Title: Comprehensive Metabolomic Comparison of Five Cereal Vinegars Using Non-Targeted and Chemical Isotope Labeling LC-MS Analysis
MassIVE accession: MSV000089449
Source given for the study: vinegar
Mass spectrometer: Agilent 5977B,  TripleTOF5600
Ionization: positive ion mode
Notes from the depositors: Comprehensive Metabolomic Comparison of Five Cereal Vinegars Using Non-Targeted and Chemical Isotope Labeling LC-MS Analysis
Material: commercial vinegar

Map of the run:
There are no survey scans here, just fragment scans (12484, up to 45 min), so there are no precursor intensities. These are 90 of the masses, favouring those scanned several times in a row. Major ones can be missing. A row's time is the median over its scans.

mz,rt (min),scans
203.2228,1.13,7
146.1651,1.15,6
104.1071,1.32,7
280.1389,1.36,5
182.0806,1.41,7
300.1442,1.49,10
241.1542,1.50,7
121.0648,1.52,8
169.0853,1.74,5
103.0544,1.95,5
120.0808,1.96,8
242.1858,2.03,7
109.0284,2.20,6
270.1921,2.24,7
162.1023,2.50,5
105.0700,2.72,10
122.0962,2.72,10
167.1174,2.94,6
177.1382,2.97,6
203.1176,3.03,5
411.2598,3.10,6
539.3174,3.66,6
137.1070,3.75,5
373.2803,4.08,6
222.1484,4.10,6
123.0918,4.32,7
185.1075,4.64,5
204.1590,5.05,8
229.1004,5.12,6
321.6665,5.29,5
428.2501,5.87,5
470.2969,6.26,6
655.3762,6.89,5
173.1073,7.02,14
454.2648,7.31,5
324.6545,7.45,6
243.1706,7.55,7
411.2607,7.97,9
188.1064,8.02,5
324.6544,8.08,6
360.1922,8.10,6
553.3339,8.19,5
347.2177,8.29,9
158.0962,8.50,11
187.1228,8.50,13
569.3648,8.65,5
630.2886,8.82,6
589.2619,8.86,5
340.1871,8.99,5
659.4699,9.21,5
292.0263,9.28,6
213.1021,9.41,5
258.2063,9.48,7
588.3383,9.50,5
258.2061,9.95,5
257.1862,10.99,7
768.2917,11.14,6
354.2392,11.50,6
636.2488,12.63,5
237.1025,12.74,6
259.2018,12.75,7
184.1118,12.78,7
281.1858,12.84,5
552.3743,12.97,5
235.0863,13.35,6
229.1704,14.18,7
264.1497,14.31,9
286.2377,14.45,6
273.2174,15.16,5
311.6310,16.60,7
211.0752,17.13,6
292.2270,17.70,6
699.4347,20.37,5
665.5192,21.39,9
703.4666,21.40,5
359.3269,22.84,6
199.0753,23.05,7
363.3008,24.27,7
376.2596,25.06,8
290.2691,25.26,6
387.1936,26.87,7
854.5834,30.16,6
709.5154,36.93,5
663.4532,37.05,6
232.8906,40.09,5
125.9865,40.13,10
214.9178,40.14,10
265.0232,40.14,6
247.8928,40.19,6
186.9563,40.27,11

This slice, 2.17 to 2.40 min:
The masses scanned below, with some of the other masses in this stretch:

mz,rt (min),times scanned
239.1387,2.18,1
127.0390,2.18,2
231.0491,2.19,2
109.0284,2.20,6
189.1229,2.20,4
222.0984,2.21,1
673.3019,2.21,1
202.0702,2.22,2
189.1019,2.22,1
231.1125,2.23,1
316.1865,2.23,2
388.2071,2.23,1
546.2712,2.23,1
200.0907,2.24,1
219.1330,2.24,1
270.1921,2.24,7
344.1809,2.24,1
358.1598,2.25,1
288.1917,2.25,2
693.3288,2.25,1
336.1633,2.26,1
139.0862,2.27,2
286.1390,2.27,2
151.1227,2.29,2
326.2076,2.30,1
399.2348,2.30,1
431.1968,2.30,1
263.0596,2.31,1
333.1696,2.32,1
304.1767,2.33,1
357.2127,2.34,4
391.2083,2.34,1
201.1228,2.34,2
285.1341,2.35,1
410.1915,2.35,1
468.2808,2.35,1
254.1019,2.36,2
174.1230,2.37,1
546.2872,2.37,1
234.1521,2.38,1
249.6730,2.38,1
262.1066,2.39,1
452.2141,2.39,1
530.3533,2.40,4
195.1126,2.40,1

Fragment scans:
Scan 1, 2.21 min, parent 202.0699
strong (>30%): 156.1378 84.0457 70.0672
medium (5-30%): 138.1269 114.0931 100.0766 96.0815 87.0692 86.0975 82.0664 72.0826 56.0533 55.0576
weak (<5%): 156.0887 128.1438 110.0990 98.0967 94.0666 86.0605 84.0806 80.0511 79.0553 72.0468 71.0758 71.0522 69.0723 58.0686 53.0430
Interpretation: Low-mass fragments fit 100.0766 C5H10NO+, 96.0815 C6H10N+.

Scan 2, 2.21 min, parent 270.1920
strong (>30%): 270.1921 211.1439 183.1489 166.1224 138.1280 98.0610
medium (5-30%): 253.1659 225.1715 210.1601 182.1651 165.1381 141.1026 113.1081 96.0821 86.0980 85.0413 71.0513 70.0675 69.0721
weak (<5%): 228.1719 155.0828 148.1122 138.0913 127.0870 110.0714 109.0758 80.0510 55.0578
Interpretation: C12H24N5O2+; most likely C12H23N5O2 as [M+H]+. No structure assigned. (p = 0.98). Class: Carboxylic acids and derivatives.
Peak assignments:
270.1921: C12H24N5O2+ precursor
253.1659: C12H21N4O2+ (NH3 lost)
225.1715: C11H21N4O+ (CH3NO lost)
211.1439: C11H19N2O2+ (CH5N3 lost)
210.1601: C11H20N3O+ (CH4N2O lost)
183.1489: C10H19N2O+ (C2H5N3O lost)
182.1651: C10H20N3+ (C2H4N2O2 lost)
166.1224: C10H16NO+ (C2H8N4O lost)
165.1381: C10H17N2+ (C2H7N3O2 lost)
141.1026: C7H13N2O+ (C5H11N3O lost)
138.1280: C9H16N+ (C3H8N4O2 lost)
113.1081: C6H13N2+ (C6H11N3O2 lost)
98.0610: C5H8NO+ (C7H16N4O lost)
Possible structures for C12H23N5O2 [M+H]+ (probability):
cyclo(L-Leu-Arg), CC(C)CC1NC(=O)C(CCCNC(=N)N)NC1=O 0.44
CCC(C)C1NC(=O)C(CCCNC(=N)N)NC1=O (in silico) 0.07
other 0.49

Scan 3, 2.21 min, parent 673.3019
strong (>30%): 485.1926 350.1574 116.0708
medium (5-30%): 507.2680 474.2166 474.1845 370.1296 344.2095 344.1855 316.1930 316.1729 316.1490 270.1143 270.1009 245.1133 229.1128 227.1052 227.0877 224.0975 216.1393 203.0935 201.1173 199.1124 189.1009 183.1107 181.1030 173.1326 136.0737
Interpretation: Low-mass fragments fit 173.1326 C13H17+, 116.0708 C5H10NO2+.

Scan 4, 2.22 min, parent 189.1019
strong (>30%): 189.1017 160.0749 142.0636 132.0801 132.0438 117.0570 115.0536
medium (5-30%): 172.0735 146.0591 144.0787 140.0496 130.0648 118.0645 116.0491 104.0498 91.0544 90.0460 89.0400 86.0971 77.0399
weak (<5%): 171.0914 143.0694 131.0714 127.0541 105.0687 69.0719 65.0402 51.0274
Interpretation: Composition C11H13N2O+; not identified further. (p = 1.00).
Peak assignments:
189.1017: C11H13N2O+ precursor
160.0749: C10H10NO+ (CH3N lost)
146.0591: C9H8NO+ (C2H5N lost)
140.0496: C10H6N+
132.0801: C9H10N+ (C2H3NO lost)
132.0438: C8H6NO+ (C3H7N lost)
130.0648: C9H8N+ (C2H5NO lost)
118.0645: C8H8N+ (C3H5NO lost)
117.0570: C8H7N+•
116.0491: C8H6N+ (C3H7NO lost)
115.0536: C9H7+ (C2H6N2O lost)
104.0498: C7H6N+ (C4H7NO lost)
91.0544: C7H7+ (C4H6N2O lost)

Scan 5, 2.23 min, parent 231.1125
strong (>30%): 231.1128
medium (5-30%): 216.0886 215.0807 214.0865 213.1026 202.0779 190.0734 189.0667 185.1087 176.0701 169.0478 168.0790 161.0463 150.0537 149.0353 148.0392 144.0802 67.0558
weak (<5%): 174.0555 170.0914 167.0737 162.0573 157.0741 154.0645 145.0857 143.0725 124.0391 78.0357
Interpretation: C13H15N2O2+; most likely C13H14N2O2 as [M+H]+. No structure assigned. (p = 0.95).
Peak assignments:
231.1128: C13H15N2O2+ precursor
216.0886: C12H12N2O2+•
215.0807: C12H11N2O2+ (CH4 lost)
214.0865: C13H12NO2+ (NH3 lost)
213.1026: C13H13N2O+ (H2O lost)
190.0734: C10H10N2O2+•
189.0667: C10H9N2O2+ (C3H6 lost)
185.1087: C12H13N2+ (CH2O2 lost)
176.0701: C10H10NO2+ (C3H5N lost)
174.0555: C10H8NO2+ (C3H7N lost)
167.0737: C12H9N+•
161.0463: C9H7NO2+•
154.0645: C11H8N+ (C2H7NO2 lost)
149.0353: C7H5N2O2+ (C6H10 lost)
148.0392: C8H6NO2+ (C5H9N lost)
144.0802: C10H10N+ (C3H5NO2 lost)
143.0725: C10H9N+•
124.0391: C6H6NO2+ (C7H9N lost)

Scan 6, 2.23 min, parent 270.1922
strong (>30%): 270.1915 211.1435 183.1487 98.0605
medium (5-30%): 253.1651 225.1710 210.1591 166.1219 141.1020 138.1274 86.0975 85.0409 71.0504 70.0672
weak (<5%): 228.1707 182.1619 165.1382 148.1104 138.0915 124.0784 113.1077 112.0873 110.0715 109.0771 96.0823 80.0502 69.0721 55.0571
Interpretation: C12H24N5O2+; most likely C12H23N5O2 as [M+H]+. No structure assigned. (p = 0.99). Class: Carboxylic acids and derivatives.
Peak assignments:
270.1915: C12H24N5O2+ precursor
253.1651: C12H21N4O2+ (NH3 lost)
225.1710: C11H21N4O+ (CH3NO lost)
211.1435: C11H19N2O2+ (CH5N3 lost)
210.1591: C11H20N3O+ (CH4N2O lost)
183.1487: C10H19N2O+ (C2H5N3O lost)
166.1219: C10H16NO+ (C2H8N4O lost)
141.1020: C7H13N2O+ (C5H11N3O lost)
138.1274: C9H16N+ (C3H8N4O2 lost)
113.1077: C6H13N2+ (C6H11N3O2 lost)
98.0605: C5H8NO+ (C7H16N4O lost)
86.0975: C5H12N+ (C7H12N4O2 lost)
85.0409: C3H5N2O+ (C9H19N3O lost)
71.0504: C4H7O+ (C8H17N5O lost)
Possible structures for C12H23N5O2 [M+H]+ (probability):
cyclo(L-Leu-Arg), CC(C)CC1NC(=O)C(CCCNC(=N)N)NC1=O 0.44
CCC(C)C1NC(=O)C(CCCNC(=N)N)NC1=O (in silico) 0.07
other 0.49

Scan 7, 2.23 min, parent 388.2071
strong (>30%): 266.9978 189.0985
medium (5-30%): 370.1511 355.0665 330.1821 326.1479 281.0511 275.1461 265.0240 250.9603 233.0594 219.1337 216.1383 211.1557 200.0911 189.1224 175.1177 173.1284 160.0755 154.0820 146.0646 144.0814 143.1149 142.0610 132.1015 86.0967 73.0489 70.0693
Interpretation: C17H30N3O7+; most likely C17H29N3O7 as [M+H]+. No structure assigned. A better scan would help confirm this. (p = 0.90).
Peak assignments:
219.1337: C9H19N2O4+ (C8H11NO3 lost)
216.1383: C14H18NO+
200.0911: C9H14NO4+ (C8H16N2O3 lost)
189.1224: C8H17N2O3+ (C9H13NO4 lost)
173.1284: C8H17N2O2+
160.0755: C10H10NO+
154.0820: C3H12N3O4+
144.0814: C10H10N+
142.0610: C5H8N3O2+
132.1015: C6H14NO2+
86.0967: C5H12N+

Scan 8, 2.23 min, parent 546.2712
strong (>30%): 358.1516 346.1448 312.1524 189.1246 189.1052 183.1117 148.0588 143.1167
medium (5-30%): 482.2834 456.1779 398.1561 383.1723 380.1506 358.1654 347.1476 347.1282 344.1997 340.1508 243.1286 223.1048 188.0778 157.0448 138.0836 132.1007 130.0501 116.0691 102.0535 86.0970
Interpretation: Low-mass fragments fit 130.0501 C5H8NO3+, 86.0970 C5H12N+. Often a marker: 86.0970 (leucine or isoleucine immonium); isomers are possible.

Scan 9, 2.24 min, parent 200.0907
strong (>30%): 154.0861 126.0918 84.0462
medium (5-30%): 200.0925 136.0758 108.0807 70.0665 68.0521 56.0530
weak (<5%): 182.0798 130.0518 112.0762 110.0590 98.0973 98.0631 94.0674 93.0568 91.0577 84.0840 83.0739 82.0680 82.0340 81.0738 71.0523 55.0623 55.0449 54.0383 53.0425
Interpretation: Composition C9H14NO4+; not identified further. (p = 0.99). Class: Carboxylic acids and derivatives.
Peak assignments:
200.0925: C9H14NO4+ precursor
154.0861: C8H12NO2+ (CH2O2 lost)
136.0758: C8H10NO+ (CH2O2 + H2O lost)
126.0918: C7H12NO+ (C2H2O3 lost)
108.0807: C7H10N+ (C2H4O4 lost)

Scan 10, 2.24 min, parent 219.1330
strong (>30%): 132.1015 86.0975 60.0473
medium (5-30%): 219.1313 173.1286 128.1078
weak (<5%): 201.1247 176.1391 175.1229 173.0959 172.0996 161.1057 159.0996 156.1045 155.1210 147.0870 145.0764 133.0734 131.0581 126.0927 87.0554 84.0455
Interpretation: [M+H]+, C9H18N2O4, CC(C)CC(NC(=O)C(N)CO)C(=O)O, Serylleucine [level 2] Regioisomers cannot be ruled out by MS2. Belongs to Organic acids and derivatives > Carboxylic acids and derivatives.
Peak assignments:
201.1247: C9H17N2O3+ (H2O lost)
173.1286: C8H17N2O2+ (CH2O2 lost)
132.1015: C6H14NO2+ (C3H5NO2 lost)
128.1078: C7H14NO+ (C2H5NO3 lost)
87.0554: C3H7N2O+ (C6H12O3 lost)
86.0975: C5H12N+ (C4H7NO4 lost)

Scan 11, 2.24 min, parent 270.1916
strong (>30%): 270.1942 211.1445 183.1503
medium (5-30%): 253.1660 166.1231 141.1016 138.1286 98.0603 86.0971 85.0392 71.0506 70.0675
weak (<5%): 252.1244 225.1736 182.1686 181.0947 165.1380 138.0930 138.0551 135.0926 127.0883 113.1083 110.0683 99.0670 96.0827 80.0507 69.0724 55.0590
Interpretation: C12H24N5O2+; most likely C12H23N5O2 as [M+H]+. No structure assigned. (p = 0.98). Class: Carboxylic acids and derivatives.
Peak assignments:
270.1942: C12H24N5O2+ precursor
253.1660: C12H21N4O2+ (NH3 lost)
211.1445: C11H19N2O2+ (CH5N3 lost)
183.1503: C10H19N2O+ (C2H5N3O lost)
166.1231: C10H16NO+ (C2H8N4O lost)
141.1016: C7H13N2O+ (C5H11N3O lost)
138.1286: C9H16N+ (C3H8N4O2 lost)
98.0603: C5H8NO+ (C7H16N4O lost)
86.0971: C5H12N+ (C7H12N4O2 lost)
85.0392: C3H5N2O+ (C9H19N3O lost)
Possible structures for C12H23N5O2 [M+H]+ (probability):
cyclo(L-Leu-Arg), CC(C)CC1NC(=O)C(CCCNC(=N)N)NC1=O 0.44
CCC(C)C1NC(=O)C(CCCNC(=N)N)NC1=O (in silico) 0.07
other 0.49

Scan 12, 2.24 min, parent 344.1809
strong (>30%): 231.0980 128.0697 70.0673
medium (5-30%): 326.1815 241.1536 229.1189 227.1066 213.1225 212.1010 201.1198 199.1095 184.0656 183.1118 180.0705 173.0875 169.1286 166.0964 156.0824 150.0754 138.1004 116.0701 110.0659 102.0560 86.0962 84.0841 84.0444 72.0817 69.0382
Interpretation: Tentative composition C15H26N3O6+. A better scan would help confirm this. (p = 0.90).
Peak assignments:
241.1536: C12H21N2O3+ (C3H5NO3 lost)
231.0980: C9H15N2O5+ (C6H11NO lost)
229.1189: C10H17N2O4+ (C5H9NO2 lost)
227.1066: C13H13N3O+•
213.1225: C10H17N2O3+ (C5H9NO3 lost)
199.1095: C12H13N3+•
183.1118: C9H15N2O2+ (C6H11NO4 lost)
166.0964: C8H12N3O+ (C7H14O5 lost)
150.0754: C5H12NO4+ (C10H14N2O2 lost)
128.0697: C6H10NO2+
116.0701: C5H10NO2+
102.0560: C4H8NO2+
86.0962: C5H12N+
84.0444: C4H6NO+
72.0817: C4H10N+

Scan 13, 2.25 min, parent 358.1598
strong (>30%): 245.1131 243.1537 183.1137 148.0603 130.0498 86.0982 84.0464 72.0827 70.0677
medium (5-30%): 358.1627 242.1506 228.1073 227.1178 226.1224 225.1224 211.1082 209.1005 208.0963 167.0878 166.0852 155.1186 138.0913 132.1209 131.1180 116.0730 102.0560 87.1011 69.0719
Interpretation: C15H24N3O7+; most likely C15H23N3O7 as [M+H]+. No structure assigned. (p = 0.82).
Peak assignments:
358.1627: C15H24N3O7+ precursor
245.1131: C10H17N2O5+ (C5H7NO2 lost)
242.1506: C11H20N3O3+ (C4H4O4 lost)
228.1073: C7H18NO7+ (C8H6N2 lost)
227.1178: C14H15N2O+
225.1224: C11H17N2O3+ (C4H7NO4 lost)
211.1082: C10H15N2O3+ (C5H9NO4 lost)
208.0963: C11H14NO3+ (C4H10N2O4 lost)
183.1137: C9H15N2O2+ (C6H9NO5 lost)
166.0852: C9H12NO2+ (C6H12N2O5 lost)
155.1186: C8H15N2O+
148.0603: C5H10NO4+
138.0913: C8H12NO+
131.1180: C6H15N2O+
130.0498: C5H8NO3+
102.0560: C4H8NO2+

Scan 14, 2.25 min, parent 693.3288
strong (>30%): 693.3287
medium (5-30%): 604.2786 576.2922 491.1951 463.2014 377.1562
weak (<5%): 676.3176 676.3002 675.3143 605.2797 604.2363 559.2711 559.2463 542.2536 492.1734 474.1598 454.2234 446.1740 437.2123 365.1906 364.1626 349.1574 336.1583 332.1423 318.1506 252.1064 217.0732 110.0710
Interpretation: Ranked ion formulas (unconfirmed): C40H45N4O7+, score 0.34.

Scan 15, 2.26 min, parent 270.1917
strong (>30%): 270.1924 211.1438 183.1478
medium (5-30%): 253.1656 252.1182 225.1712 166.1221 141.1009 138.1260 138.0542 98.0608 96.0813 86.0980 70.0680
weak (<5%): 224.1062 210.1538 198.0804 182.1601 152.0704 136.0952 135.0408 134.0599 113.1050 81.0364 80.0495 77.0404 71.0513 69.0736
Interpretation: C12H24N5O2+; most likely C12H23N5O2 as [M+H]+. No structure assigned. (p = 0.96). Class: Carboxylic acids and derivatives.
Peak assignments:
270.1924: C12H24N5O2+ precursor
253.1656: C12H21N4O2+ (NH3 lost)
225.1712: C11H21N4O+ (CH3NO lost)
211.1438: C11H19N2O2+ (CH5N3 lost)
166.1221: C10H16NO+ (C2H8N4O lost)
152.0704: C8H10NO2+ (C4H14N4 lost)
138.0542: C7H8NO2+ (C5H16N4 lost)
98.0608: C5H8NO+ (C7H16N4O lost)
96.0813: C6H10N+ (C6H14N4O2 lost)
Possible structures for C12H23N5O2 [M+H]+ (probability):
cyclo(L-Leu-Arg), CC(C)CC1NC(=O)C(CCCNC(=N)N)NC1=O 0.44
CCC(C)C1NC(=O)C(CCCNC(=N)N)NC1=O (in silico) 0.07
other 0.49

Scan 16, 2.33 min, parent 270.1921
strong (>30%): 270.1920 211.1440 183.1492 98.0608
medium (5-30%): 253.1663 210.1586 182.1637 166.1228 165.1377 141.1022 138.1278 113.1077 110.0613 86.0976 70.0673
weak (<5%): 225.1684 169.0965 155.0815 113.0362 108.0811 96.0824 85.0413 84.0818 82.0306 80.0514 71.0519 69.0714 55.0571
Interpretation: C12H24N5O2+; most likely C12H23N5O2 as [M+H]+. No structure assigned. (p = 0.99). Class: Carboxylic acids and derivatives.
Peak assignments:
270.1920: C12H24N5O2+ precursor
253.1663: C12H21N4O2+ (NH3 lost)
211.1440: C11H19N2O2+ (CH5N3 lost)
210.1586: C11H20N3O+ (CH4N2O lost)
183.1492: C10H19N2O+ (C2H5N3O lost)
166.1228: C10H16NO+ (C2H8N4O lost)
165.1377: C10H17N2+ (C2H7N3O2 lost)
141.1022: C7H13N2O+ (C5H11N3O lost)
138.1278: C9H16N+ (C3H8N4O2 lost)
113.1077: C6H13N2+ (C6H11N3O2 lost)
98.0608: C5H8NO+ (C7H16N4O lost)
86.0976: C5H12N+ (C7H12N4O2 lost)
Possible structures for C12H23N5O2 [M+H]+ (probability):
cyclo(L-Leu-Arg), CC(C)CC1NC(=O)C(CCCNC(=N)N)NC1=O 0.44
CCC(C)C1NC(=O)C(CCCNC(=N)N)NC1=O (in silico) 0.07
other 0.49

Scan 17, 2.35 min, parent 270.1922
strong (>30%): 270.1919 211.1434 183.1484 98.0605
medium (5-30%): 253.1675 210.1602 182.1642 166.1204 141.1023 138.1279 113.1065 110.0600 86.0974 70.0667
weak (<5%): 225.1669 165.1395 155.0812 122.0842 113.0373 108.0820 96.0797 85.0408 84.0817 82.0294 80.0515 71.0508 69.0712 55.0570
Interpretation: C12H24N5O2+; most likely C12H23N5O2 as [M+H]+. No structure assigned. (p = 0.99). Class: Carboxylic acids and derivatives.
Peak assignments:
270.1919: C12H24N5O2+ precursor
253.1675: C12H21N4O2+ (NH3 lost)
211.1434: C11H19N2O2+ (CH5N3 lost)
210.1602: C11H20N3O+ (CH4N2O lost)
183.1484: C10H19N2O+ (C2H5N3O lost)
182.1642: C10H20N3+ (C2H4N2O2 lost)
166.1204: C8H14N4+•
165.1395: C10H17N2+ (C2H7N3O2 lost)
141.1023: C7H13N2O+ (C5H11N3O lost)
138.1279: C9H16N+ (C3H8N4O2 lost)
113.1065: C6H13N2+ (C6H11N3O2 lost)
110.0600: C6H8NO+ (C6H16N4O lost)
98.0605: C5H8NO+ (C7H16N4O lost)
86.0974: C5H12N+ (C7H12N4O2 lost)
85.0408: C3H5N2O+ (C9H19N3O lost)
Possible structures for C12H23N5O2 [M+H]+ (probability):
cyclo(L-Leu-Arg), CC(C)CC1NC(=O)C(CCCNC(=N)N)NC1=O 0.44
CCC(C)C1NC(=O)C(CCCNC(=N)N)NC1=O (in silico) 0.07
other 0.49

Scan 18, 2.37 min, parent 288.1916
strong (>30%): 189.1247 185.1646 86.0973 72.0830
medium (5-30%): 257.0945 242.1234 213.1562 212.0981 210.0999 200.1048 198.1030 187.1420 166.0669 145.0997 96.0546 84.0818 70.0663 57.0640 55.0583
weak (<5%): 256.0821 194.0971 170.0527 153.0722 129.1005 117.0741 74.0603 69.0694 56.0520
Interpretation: Low-mass fragments fit 86.0973 C5H12N+, 84.0818 C5H10N+, 70.0663 C4H8N+.

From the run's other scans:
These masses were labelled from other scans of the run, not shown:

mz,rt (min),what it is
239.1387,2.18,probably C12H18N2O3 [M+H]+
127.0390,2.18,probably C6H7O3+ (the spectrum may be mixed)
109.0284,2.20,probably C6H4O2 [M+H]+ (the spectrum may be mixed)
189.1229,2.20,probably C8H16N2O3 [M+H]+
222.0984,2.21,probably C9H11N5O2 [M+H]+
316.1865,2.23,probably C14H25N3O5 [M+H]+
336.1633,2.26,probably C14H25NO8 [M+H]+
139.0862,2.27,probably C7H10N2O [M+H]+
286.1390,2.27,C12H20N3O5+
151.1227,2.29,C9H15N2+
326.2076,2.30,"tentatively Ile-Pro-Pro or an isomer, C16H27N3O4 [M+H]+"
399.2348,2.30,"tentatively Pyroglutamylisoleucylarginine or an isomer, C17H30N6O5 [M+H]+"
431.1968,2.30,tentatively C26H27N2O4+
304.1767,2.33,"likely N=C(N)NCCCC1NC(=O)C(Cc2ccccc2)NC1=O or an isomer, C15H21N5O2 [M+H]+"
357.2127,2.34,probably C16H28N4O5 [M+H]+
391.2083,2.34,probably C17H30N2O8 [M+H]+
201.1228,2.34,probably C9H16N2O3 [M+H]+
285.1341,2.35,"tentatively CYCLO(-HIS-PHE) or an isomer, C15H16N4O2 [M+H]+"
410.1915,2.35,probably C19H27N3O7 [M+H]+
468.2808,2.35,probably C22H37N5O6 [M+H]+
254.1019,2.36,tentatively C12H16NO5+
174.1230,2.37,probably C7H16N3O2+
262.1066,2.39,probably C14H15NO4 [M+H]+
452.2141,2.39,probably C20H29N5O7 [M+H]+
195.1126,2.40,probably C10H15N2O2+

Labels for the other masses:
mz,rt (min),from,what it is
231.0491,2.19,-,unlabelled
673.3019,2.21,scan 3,unlabelled
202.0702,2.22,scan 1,unlabelled
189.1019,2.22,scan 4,C11H13N2O+
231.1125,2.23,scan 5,probably C13H14N2O2 [M+H]+
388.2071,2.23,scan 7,probably C17H29N3O7 [M+H]+
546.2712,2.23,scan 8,unlabelled
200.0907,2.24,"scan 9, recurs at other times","C9H14NO4+ (perhaps background, or a peak's tail)"
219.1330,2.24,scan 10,"putatively Serylleucine or an isomer, C9H18N2O4 [M+H]+"
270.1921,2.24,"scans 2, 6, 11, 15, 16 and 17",probably C12H23N5O2 [M+H]+
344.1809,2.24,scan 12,tentatively C15H26N3O6+
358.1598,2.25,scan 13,probably C15H23N3O7 [M+H]+
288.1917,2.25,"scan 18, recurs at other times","unlabelled (perhaps background, or a peak's tail)"
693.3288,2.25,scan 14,unlabelled
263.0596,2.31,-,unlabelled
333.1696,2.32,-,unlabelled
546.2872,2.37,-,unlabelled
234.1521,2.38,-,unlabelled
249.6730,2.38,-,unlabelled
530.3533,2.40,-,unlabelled